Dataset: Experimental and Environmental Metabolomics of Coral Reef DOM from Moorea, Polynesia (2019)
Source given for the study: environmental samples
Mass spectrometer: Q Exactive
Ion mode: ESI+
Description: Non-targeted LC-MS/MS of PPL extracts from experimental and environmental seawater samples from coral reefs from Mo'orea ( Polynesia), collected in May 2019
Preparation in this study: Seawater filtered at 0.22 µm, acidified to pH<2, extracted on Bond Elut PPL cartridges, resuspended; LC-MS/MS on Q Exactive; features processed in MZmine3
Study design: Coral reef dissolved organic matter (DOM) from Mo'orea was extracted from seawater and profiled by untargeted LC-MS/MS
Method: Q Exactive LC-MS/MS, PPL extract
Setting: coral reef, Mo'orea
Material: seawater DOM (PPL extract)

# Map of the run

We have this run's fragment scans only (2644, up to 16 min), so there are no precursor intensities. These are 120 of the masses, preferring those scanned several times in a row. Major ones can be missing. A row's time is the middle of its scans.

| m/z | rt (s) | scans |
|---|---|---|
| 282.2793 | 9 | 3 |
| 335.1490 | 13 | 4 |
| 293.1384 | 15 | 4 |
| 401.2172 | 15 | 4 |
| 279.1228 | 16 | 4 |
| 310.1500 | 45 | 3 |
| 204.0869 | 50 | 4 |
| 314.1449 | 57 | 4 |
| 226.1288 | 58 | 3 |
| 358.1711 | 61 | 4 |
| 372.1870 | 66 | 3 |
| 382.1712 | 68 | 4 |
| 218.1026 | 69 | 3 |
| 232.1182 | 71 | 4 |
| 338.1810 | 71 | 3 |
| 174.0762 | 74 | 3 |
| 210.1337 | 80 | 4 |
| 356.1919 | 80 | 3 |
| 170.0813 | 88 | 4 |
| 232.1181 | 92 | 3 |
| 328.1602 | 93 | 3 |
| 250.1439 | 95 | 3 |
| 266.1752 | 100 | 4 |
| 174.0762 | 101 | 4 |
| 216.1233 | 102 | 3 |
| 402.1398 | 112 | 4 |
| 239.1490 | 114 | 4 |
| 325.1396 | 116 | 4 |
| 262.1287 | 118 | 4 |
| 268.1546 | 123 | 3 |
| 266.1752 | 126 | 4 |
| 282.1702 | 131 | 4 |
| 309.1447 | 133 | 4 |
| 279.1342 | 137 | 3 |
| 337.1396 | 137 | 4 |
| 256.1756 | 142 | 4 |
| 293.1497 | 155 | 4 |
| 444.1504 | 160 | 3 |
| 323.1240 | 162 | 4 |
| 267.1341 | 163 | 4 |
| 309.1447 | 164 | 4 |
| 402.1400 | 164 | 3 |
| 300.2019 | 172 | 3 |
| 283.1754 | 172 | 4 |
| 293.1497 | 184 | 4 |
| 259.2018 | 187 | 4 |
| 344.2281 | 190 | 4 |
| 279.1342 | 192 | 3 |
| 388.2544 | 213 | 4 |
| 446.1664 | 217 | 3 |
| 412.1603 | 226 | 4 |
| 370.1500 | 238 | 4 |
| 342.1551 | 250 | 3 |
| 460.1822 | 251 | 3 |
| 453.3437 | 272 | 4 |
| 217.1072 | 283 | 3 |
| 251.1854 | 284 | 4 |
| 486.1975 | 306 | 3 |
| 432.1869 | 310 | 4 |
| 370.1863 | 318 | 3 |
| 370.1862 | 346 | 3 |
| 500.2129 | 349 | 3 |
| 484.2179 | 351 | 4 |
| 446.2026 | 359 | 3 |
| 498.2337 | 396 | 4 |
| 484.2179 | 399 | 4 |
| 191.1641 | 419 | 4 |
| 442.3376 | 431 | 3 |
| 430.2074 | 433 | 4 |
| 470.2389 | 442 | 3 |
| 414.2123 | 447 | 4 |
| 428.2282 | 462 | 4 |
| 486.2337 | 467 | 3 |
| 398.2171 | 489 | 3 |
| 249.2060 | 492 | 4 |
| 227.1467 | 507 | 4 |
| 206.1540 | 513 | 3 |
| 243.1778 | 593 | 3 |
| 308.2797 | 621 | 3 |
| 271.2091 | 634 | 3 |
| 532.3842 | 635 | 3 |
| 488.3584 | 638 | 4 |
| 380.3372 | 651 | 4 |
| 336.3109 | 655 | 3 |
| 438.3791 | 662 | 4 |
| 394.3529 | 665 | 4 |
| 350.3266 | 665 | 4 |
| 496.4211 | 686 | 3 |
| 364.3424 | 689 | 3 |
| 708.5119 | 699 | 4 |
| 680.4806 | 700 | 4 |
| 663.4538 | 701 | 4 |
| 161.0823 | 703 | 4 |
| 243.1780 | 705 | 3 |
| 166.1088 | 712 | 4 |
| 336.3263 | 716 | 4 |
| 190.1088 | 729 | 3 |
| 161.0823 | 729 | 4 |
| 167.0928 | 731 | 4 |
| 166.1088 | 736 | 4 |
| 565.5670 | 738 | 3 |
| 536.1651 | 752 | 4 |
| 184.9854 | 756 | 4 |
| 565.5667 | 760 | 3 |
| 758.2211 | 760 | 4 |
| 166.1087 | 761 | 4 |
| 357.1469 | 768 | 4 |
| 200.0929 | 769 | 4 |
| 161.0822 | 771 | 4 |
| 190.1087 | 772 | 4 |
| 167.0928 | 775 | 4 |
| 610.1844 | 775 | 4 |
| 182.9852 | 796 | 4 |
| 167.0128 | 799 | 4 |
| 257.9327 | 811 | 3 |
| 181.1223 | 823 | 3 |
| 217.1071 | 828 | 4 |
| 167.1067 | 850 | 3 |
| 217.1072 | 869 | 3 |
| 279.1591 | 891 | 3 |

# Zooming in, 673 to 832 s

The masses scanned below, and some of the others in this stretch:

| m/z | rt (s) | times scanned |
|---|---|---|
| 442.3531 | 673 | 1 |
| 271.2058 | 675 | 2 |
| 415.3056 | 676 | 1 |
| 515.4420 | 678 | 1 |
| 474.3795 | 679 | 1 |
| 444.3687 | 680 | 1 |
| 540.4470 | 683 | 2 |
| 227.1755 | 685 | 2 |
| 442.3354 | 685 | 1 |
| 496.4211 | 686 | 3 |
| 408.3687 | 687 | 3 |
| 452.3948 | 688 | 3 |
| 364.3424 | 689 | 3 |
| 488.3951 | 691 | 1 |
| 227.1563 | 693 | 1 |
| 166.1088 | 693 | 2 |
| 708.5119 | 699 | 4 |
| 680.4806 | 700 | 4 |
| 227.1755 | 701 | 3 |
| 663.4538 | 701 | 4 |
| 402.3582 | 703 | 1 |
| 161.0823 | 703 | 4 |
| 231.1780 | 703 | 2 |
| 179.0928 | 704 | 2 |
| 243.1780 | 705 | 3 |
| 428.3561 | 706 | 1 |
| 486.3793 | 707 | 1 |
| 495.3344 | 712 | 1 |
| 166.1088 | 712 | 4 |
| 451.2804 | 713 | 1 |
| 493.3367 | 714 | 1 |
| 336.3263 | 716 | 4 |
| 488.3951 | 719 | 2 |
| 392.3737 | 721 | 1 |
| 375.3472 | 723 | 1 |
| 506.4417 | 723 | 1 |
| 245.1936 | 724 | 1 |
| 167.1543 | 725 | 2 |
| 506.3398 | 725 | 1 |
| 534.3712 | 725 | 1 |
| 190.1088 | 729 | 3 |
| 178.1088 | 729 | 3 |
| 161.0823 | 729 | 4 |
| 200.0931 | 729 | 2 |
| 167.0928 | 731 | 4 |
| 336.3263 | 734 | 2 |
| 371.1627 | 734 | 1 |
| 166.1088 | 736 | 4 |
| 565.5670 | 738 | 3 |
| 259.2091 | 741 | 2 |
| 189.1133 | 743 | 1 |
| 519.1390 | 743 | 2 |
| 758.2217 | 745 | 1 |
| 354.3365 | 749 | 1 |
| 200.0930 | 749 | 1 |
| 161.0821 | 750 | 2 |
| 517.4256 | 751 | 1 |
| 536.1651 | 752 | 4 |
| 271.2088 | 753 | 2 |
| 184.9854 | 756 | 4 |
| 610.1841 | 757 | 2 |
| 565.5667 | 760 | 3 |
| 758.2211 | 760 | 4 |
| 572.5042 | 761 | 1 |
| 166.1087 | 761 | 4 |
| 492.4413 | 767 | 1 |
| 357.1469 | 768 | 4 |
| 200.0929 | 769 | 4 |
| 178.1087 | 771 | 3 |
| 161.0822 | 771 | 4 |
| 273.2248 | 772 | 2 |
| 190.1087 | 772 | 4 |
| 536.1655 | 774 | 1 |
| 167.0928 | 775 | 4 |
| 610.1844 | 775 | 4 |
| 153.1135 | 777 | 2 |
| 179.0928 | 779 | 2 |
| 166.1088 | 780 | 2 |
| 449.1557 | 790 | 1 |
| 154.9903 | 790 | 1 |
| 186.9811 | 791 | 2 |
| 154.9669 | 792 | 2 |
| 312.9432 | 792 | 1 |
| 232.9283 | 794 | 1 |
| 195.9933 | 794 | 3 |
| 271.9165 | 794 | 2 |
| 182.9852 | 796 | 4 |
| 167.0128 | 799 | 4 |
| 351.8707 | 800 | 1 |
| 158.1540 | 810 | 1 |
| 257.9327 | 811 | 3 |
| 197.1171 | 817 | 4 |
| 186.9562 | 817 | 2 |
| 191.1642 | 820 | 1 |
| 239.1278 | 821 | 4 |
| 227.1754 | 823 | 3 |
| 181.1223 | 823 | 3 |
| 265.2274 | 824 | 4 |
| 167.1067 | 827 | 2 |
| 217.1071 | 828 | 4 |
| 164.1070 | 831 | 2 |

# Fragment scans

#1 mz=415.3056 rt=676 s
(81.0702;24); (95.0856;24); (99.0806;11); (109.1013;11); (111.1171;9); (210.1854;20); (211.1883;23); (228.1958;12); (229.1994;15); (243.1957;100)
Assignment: Ion formula probably C23H43O6+. (p = 0.72).
Assigned peaks: 81.0702 C6H9+; 95.0856 C7H11+; 99.0806 C6H11O+; 109.1013 C8H13+; 111.1171 C8H15+; 243.1957 C14H27O3+

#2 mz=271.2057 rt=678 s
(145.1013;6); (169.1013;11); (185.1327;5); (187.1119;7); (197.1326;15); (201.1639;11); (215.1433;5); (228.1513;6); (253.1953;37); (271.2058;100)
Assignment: The ion is C19H27O+. (p = 1.00).
Assigned peaks: 145.1013 C11H13+; 169.1013 C13H13+; 185.1327 C14H17+; 187.1119 C13H15O+; 197.1326 C15H17+; 201.1639 C15H21+; 215.1433 C15H19O+; 228.1513 C16H20O+•; 253.1953 C19H25+; 271.2058 C19H27O+ precursor

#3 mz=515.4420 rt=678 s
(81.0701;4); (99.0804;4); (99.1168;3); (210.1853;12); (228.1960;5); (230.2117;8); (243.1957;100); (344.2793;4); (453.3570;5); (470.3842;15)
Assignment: Ion formula probably C29H59N2O5+. Another ion of the same compound would help confirm this. (p = 0.57).
Assigned peaks: 81.0701 C6H9+; 210.1853 C13H24NO+; 228.1960 C13H26NO2+; 230.2117 C13H28NO2+; 243.1957 C14H27O3+; 470.3842 C27H52NO5+

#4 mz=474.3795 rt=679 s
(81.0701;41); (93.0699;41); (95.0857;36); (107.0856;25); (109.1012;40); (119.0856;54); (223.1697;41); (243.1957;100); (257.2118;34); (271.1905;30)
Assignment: Ion formula probably C26H52NO6+. This scan alone may not settle the call. (p = 0.74).
Assigned peaks: 81.0701 C6H9+; 93.0699 C7H9+; 95.0857 C7H11+; 107.0856 C8H11+; 109.1012 C8H13+; 119.0856 C9H11+; 223.1697 C14H23O2+; 243.1957 C14H27O3+; 257.2118 C15H29O3+; 271.1905 C15H27O4+

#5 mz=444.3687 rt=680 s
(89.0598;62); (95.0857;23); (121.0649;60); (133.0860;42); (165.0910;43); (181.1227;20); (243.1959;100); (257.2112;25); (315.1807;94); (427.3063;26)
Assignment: Ion formula probably C25H50NO5+. (p = 0.56).
Assigned peaks: 95.0857 C7H11+; 121.0649 C8H9O+; 165.0910 C10H13O2+; 181.1227 C11H17O2+; 243.1959 C14H27O3+; 257.2112 C15H29O3+

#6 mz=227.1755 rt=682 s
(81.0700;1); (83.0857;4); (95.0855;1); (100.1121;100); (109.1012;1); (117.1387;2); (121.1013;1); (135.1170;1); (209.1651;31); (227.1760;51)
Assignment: The ion is C12H23N2O2+. (p = 1.00).
Assigned peaks: 83.0857 C6H11+; 100.1121 C6H14N+; 209.1651 C12H21N2O+; 227.1760 C12H23N2O2+ precursor

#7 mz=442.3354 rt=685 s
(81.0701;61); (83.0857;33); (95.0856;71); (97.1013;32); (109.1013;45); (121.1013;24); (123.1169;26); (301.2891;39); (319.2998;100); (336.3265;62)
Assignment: Candidate ion formulas, none certain: C25H48NO3S+ 0.87. Top candidate: [M+H]+ of C25H47NO3S. Under C25H48NO3S+: assigned ions: 336.3265 C22H42NO+, 319.2998 C22H39O+, 301.2891 C22H37+, 123.1169 C9H15+, 121.1013 C9H13+, 109.1013 C8H13+, 97.1013 C7H13+, 95.0856 C7H11+, 83.0857 C6H11+, 81.0701 C6H9+.

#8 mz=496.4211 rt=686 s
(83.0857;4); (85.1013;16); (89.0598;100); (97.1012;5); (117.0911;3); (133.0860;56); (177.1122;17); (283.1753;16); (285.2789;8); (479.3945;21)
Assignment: Likely formula C26H54O7 ([M+NH4]+, ion C26H58NO7+). (p = 1.00). Class: Organooxygen compounds.
Assigned peaks: 85.1013 C6H13+; 97.1012 C7H13+; 283.1753 C12H27O7+; 479.3945 C26H55O7+
Candidates for C26H54O7 [M+NH4]+, with the chance of each: 3,6,9,12,15,18-Hexaoxadotriacontan-1-ol, CCCCCCCCCCCCCCOCCOCCOCCOCCOCCOCCO, p=0.57; something else, p=0.43

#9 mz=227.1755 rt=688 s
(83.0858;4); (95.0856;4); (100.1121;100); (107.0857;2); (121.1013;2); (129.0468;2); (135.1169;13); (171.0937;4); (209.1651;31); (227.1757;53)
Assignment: The ion is C12H23N2O2+. (p = 1.00).
Assigned peaks: 83.0858 C6H11+; 95.0856 C7H11+; 100.1121 C6H14N+; 135.1169 C10H15+; 209.1651 C12H21N2O+; 227.1757 C12H23N2O2+ precursor

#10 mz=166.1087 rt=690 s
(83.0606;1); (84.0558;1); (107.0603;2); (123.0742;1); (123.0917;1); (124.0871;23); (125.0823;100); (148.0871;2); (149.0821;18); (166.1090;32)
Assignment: The ion is C7H12N5+. (p = 1.00).
Assigned peaks: 124.0871 C6H10N3+; 125.0823 C5H9N4+; 149.0821 C7H9N4+; 166.1090 C7H12N5+ precursor

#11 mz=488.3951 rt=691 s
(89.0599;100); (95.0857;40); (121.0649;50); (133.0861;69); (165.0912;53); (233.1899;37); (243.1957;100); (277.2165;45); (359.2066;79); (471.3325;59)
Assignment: Ion formula probably C27H54NO6+.
Assigned peaks: 95.0857 C7H11+; 121.0649 C8H9O+; 165.0912 C10H13O2+; 233.1899 C16H25O+; 243.1957 C14H27O3+

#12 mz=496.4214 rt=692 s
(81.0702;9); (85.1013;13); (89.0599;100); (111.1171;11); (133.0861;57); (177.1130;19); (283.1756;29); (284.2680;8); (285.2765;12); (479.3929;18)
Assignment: Likely formula C26H54O7 ([M+NH4]+, ion C26H58NO7+). (p = 0.95).
Assigned peaks: 81.0702 C6H9+; 85.1013 C6H13+; 111.1171 C8H15+; 283.1756 C12H27O7+
Candidates for C26H54O7 [M+NH4]+, with the chance of each: 3,6,9,12,15,18-Hexaoxadotriacontan-1-ol, CCCCCCCCCCCCCCOCCOCCOCCOCCOCCOCCO, p=0.54; something else, p=0.46

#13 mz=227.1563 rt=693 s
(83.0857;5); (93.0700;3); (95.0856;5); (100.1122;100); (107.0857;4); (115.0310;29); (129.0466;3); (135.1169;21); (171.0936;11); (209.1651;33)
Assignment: Neutral losses: C4H8 to 171.0936. By mass alone: 135.1169 C10H15+, 100.1122 C6H14N+, 95.0856 C7H11+, 83.0857 C6H11+.

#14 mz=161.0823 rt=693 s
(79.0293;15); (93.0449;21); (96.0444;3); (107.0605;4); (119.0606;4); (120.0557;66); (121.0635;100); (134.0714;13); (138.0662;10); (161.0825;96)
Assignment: The ion is C8H9N4+. (p = 1.00).
Assigned peaks: 79.0293 C4H3N2+; 93.0449 C5H5N2+; 107.0605 C6H7N2+; 119.0606 C7H7N2+; 120.0557 C6H6N3+; 121.0635 C6H7N3+•; 134.0714 C7H8N3+; 161.0825 C8H9N4+ precursor

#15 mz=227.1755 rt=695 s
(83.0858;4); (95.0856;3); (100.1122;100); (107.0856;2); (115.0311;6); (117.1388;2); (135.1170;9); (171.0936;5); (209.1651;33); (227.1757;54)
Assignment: The ion is C12H23N2O2+. (p = 1.00).
Assigned peaks: 83.0858 C6H11+; 100.1122 C6H14N+; 135.1170 C10H15+; 209.1651 C12H21N2O+; 227.1757 C12H23N2O2+ precursor

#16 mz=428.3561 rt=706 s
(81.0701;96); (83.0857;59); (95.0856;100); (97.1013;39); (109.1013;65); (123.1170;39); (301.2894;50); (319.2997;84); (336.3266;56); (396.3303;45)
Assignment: Candidate ion formulas, none certain: C25H50NO2S+ 0.84. Top candidate: [M+H]+ of C25H49NO2S. Under C25H50NO2S+: assigned ions: 396.3303 C24H46NOS+, 336.3266 C22H42NO+, 319.2997 C22H39O+, 301.2894 C22H37+, 123.1170 C9H15+, 109.1013 C8H13+, 97.1013 C7H13+, 95.0856 C7H11+, 83.0857 C6H11+, 81.0701 C6H9+. Neutral losses: CH4O to 396.3303.

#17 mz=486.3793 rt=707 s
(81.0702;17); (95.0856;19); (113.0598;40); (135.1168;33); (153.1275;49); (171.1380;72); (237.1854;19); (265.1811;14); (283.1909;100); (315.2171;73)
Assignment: Likely formula C27H48O6 ([M+NH4]+, ion C27H52NO6+). (p = 0.90).
Assigned peaks: 81.0702 C6H9+; 95.0856 C7H11+; 113.0598 C6H9O2+; 135.1168 C10H15+; 153.1275 C10H17O+; 171.1380 C10H19O2+; 237.1854 C15H25O2+; 283.1909 C16H27O4+; 315.2171 C17H31O5+

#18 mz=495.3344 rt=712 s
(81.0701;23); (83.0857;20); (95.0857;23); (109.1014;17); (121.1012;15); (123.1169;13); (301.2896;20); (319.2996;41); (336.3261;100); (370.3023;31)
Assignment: By mass alone: 123.1169 C9H15+, 121.1012 C9H13+, 109.1014 C8H13+, 95.0857 C7H11+, 83.0857 C6H11+, 81.0701 C6H9+.

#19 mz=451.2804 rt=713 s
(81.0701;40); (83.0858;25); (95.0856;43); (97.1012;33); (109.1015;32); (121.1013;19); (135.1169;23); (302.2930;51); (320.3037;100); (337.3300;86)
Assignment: By mass alone: 135.1169 C10H15+, 121.1013 C9H13+, 109.1015 C8H13+, 97.1012 C7H13+, 95.0856 C7H11+, 83.0858 C6H11+, 81.0701 C6H9+.

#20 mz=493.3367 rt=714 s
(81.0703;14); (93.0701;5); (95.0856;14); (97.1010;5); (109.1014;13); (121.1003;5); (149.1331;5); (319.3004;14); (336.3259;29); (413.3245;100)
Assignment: By mass alone: 109.1014 C8H13+, 95.0856 C7H11+, 93.0701 C7H9+, 81.0703 C6H9+.

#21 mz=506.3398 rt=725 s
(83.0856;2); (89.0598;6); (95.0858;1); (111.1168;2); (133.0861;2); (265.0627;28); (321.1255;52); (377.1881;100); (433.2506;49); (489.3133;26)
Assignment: Tentatively bis(2,4-ditert-butylphenyl) methyl phosphate, COP(=O)(Oc1ccc(C(C)(C)C)cc1C(C)(C)C)Oc1ccc(C(C)(C)C)cc1C(C)(C)C (C29H45O4P, [M+NH4]+). (p = 0.64).
Assigned peaks: 265.0627 C13H14O4P+; 321.1255 C17H22O4P+; 377.1881 C21H30O4P+; 433.2506 C25H38O4P+; 489.3133 C29H46O4P+
Candidates for C29H45O4P [M+NH4]+, with the chance of each: bis(2,4-ditert-butylphenyl) methyl phosphate, COP(=O)(Oc1ccc(C(C)(C)C)cc1C(C)(C)C)Oc1ccc(C(C)(C)C)cc1C(C)(C)C, p=0.64; something else, p=0.36

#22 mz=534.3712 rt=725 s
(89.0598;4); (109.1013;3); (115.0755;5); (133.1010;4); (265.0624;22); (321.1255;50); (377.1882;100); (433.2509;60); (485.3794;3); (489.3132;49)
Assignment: Candidate ion formulas, none certain: C31H53NO4P+ 0.18. Neutral losses: C2H7N to 489.3132.

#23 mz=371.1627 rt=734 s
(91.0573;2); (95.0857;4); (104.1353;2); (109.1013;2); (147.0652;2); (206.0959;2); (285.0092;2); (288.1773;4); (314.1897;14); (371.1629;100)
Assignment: Likely siloxane background ion. This scan alone may not settle the call. (p = 0.93)

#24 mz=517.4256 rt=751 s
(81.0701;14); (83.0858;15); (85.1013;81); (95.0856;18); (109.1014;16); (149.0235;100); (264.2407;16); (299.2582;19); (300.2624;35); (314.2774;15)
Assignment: Ion formula probably C33H57O4+. Another ion of the same compound would help confirm this. (p = 0.67).
Assigned peaks: 81.0701 C6H9+; 83.0858 C6H11+; 85.1013 C6H13+; 95.0856 C7H11+; 109.1014 C8H13+; 149.0235 C8H5O3+; 299.2582 C18H35O3+

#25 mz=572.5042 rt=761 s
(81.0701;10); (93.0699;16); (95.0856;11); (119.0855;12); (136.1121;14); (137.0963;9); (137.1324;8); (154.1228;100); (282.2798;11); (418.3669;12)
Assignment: Ion formula probably C37H66NO3+. (p = 0.53).
Assigned peaks: 81.0701 C6H9+; 93.0699 C7H9+; 95.0856 C7H11+; 119.0855 C9H11+; 136.1121 C9H14N+; 137.0963 C9H13O+; 137.1324 C10H17+; 154.1228 C9H16NO+; 282.2798 C18H36NO+

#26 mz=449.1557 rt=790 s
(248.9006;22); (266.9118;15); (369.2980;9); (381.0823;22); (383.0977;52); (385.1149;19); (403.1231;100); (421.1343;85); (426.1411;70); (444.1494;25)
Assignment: Unassigned.

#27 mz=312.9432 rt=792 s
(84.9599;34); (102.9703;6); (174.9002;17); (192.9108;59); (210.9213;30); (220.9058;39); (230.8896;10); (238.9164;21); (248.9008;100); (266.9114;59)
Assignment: Likely inorganic or metal-containing ion. (p = 0.80)

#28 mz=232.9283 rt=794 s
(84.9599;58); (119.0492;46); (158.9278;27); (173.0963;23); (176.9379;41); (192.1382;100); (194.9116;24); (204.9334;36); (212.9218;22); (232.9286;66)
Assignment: Likely inorganic or metal-containing ion. This scan alone may not settle the call. (p = 0.78)

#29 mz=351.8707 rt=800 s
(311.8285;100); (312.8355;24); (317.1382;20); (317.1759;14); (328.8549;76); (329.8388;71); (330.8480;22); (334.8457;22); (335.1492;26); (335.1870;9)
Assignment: Likely inorganic or metal-containing ion. (p = 0.80)

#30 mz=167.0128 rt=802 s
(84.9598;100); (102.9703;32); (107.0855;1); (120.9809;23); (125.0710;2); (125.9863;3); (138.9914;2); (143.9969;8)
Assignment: Likely inorganic or metal-containing ion. (p = 0.80)

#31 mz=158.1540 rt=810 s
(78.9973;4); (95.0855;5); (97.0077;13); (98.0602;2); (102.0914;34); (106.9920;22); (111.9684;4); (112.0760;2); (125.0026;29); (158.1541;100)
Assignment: Likely formula C9H19NO ([M+H]+, ion C9H20NO+).

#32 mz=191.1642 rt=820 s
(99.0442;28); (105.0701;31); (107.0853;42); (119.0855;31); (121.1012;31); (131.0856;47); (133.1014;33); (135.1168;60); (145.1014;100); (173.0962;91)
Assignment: Ion formula probably C10H23O3+. This scan alone may not settle the call.

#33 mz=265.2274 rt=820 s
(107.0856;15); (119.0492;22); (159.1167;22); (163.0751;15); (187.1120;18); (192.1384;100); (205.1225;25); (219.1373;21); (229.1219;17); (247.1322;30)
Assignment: Ion formula probably C16H29N2O+. This spectrum alone may not be enough to confirm it.

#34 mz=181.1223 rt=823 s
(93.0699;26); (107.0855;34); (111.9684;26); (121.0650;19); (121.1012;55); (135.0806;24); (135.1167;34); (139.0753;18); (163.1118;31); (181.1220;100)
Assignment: Likely Dihydroactinidiolide, CC1(C)CCCC2(C)OC(=O)C=C12 (C11H16O2, [M+H]+). (p = 0.78). Class: Benzofurans.
Assigned peaks: 93.0699 C7H9+; 107.0855 C8H11+; 121.0650 C8H9O+; 121.1012 C9H13+; 135.0806 C9H11O+; 135.1167 C10H15+; 139.0753 C8H11O2+; 163.1118 C11H15O+; 181.1220 C11H17O2+ precursor
Candidates for C11H16O2 [M+H]+, with the chance of each: Dihydroactinidiolide, CC1(C)CCCC2(C)OC(=O)C=C12, p=0.78; something else, p=0.22

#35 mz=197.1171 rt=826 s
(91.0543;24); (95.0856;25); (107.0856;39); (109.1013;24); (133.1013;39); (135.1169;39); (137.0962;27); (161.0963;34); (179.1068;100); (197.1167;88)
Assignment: Tentative: Loliolide (C11H16O3, [M+H]+), CC1(C)CC(O)CC2(C)OC(=O)C=C12, or a close isomer.
Assigned peaks: 91.0543 C7H7+; 95.0856 C7H11+; 107.0856 C8H11+; 109.1013 C8H13+; 133.1013 C10H13+; 135.1169 C10H15+; 137.0962 C9H13O+; 161.0963 C11H13O+; 179.1068 C11H15O2+; 197.1167 C11H17O3+ precursor

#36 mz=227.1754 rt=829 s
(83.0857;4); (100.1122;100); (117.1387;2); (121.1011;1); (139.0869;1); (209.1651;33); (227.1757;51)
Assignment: The ion is C12H23N2O2+. (p = 1.00).
Assigned peaks: 100.1122 C6H14N+; 209.1651 C12H21N2O+; 227.1757 C12H23N2O2+ precursor

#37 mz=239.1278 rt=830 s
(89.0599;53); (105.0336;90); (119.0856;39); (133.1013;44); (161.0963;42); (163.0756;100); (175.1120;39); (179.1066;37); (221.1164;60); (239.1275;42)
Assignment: Likely formula C13H18O4 ([M+H]+, ion C13H19O4+). (p = 0.97).
Assigned peaks: 89.0599 C4H9O2+; 105.0336 C7H5O+; 119.0856 C9H11+; 133.1013 C10H13+; 161.0963 C11H13O+; 163.0756 C10H11O2+; 175.1120 C12H15O+; 179.1066 C11H15O2+; 221.1164 C13H17O3+; 239.1275 C13H19O4+ precursor

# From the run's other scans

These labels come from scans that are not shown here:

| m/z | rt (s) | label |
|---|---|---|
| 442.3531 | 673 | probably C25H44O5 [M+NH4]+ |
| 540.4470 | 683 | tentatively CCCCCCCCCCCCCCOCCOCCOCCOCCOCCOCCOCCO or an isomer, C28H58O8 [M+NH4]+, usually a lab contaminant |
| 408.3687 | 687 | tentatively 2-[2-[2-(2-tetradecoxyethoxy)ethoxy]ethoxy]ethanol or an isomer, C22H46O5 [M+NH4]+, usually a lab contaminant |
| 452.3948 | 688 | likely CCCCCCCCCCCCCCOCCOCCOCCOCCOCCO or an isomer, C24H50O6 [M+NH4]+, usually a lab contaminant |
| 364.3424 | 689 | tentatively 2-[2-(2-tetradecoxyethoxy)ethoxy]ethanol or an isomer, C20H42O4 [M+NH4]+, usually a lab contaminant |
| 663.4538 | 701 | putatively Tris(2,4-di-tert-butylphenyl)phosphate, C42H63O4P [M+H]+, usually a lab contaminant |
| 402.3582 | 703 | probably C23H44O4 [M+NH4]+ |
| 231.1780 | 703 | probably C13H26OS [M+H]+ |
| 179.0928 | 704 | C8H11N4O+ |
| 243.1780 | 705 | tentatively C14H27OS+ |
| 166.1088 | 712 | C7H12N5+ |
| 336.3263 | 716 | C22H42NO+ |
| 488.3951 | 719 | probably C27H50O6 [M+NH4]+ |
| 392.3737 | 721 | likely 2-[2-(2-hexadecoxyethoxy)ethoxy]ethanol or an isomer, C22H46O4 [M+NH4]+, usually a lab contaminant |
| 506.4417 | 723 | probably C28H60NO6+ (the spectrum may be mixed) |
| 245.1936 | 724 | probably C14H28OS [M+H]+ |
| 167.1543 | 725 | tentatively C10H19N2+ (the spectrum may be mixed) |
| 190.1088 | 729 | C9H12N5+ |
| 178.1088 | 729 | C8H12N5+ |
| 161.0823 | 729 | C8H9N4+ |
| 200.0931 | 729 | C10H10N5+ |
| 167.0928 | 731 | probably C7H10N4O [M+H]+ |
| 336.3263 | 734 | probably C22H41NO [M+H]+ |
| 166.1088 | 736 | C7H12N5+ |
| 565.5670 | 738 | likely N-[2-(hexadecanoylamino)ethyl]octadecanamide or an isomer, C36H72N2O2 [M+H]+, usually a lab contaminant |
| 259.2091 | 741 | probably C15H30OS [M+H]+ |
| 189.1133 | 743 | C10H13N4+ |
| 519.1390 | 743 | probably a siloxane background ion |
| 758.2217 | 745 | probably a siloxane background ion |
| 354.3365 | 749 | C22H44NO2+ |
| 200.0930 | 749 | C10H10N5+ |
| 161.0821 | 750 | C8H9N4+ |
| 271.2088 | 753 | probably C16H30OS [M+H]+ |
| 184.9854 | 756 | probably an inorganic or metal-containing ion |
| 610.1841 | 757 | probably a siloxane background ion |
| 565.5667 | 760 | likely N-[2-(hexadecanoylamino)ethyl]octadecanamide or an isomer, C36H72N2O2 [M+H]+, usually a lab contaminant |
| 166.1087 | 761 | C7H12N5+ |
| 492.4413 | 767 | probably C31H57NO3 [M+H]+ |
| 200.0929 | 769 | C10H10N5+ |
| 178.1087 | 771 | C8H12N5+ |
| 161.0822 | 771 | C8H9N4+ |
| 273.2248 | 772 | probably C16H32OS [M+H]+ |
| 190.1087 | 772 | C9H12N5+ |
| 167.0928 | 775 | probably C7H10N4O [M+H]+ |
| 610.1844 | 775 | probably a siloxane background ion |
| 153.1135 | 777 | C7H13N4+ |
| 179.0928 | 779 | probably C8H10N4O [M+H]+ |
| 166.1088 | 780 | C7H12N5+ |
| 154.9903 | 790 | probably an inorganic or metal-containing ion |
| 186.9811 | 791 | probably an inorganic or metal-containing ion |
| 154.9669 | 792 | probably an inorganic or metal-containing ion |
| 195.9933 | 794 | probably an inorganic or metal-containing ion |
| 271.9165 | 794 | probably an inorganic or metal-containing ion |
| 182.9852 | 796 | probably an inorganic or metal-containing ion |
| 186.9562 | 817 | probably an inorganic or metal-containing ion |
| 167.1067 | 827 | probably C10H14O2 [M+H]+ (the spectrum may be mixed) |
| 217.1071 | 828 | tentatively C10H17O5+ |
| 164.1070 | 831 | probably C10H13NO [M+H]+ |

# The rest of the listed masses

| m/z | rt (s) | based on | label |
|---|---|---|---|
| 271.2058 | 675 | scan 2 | C19H27O+ |
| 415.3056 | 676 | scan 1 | tentatively C23H43O6+ |
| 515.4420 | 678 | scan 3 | tentatively C29H59N2O5+ |
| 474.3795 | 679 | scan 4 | tentatively C26H52NO6+ |
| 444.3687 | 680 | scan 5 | tentatively C25H50NO5+ |
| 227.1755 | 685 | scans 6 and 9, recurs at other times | C12H23N2O2+ (perhaps background, or a peak's tail) |
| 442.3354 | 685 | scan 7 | unknown |
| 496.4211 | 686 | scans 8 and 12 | probably C26H54O7 [M+NH4]+, in a PEG-type series, so probably a contaminant |
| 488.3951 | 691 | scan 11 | tentatively C27H54NO6+ |
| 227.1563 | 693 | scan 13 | unknown |
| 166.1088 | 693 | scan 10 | C7H12N5+ |
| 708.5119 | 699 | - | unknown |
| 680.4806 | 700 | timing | probably [M+NH4]+ of the molecule that gives 663.4538 (putatively Tris(2,4-di-tert-butylphenyl)phosphate), usually a lab contaminant |
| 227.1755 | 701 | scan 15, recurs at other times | C12H23N2O2+ (perhaps background, or a peak's tail) |
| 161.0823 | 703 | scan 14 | C8H9N4+ |
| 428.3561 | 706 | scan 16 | unknown |
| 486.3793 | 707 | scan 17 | probably C27H48O6 [M+NH4]+ |
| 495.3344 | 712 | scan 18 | unknown |
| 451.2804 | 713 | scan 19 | unknown |
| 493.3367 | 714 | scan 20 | unknown |
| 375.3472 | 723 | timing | probably [M+H]+ of the molecule that gives 392.3737 (likely 2-[2-(2-hexadecoxyethoxy)ethoxy]ethanol or an isomer), usually a lab contaminant |
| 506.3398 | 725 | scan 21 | tentatively bis(2,4-ditert-butylphenyl) methyl phosphate, C29H45O4P [M+NH4]+, usually a lab contaminant |
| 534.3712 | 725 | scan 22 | unknown |
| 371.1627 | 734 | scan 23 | probably a siloxane background ion |
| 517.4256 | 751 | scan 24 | tentatively C33H57O4+ |
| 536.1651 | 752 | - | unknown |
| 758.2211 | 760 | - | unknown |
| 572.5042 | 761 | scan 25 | tentatively C37H66NO3+ |
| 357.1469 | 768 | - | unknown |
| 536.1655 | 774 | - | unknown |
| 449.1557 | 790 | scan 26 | unknown |
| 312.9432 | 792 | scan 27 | probably an inorganic or metal-containing ion |
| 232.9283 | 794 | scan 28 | probably an inorganic or metal-containing ion |
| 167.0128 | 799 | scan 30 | probably an inorganic or metal-containing ion |
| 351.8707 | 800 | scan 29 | probably an inorganic or metal-containing ion |
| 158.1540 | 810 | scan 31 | probably C9H19NO [M+H]+ |
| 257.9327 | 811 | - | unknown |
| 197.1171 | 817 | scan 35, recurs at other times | tentatively Loliolide or an isomer, C11H16O3 [M+H]+ (perhaps background, or a peak's tail) |
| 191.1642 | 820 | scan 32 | tentatively C10H23O3+ |
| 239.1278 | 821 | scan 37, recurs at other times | probably C13H18O4 [M+H]+ (perhaps background, or a peak's tail) |
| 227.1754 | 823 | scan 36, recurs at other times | C12H23N2O2+ (perhaps background, or a peak's tail) |
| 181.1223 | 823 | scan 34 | likely Dihydroactinidiolide, C11H16O2 [M+H]+ |
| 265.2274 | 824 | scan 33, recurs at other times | tentatively C16H29N2O+ (perhaps background, or a peak's tail) |

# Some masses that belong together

- At 701 s, 2 masses probably come from one molecule, putatively Tris(2,4-di-tert-butylphenyl)phosphate (C42H63O4P), usually a lab contaminant: 663.4538 [M+H]+ and 680.4806 [M+NH4]+.
- At 721 s, 2 masses probably come from one molecule, likely 2-[2-(2-hexadecoxyethoxy)ethoxy]ethanol or an isomer (C22H46O4), usually a lab contaminant: 392.3737 [M+NH4]+ and 375.3472 [M+H]+.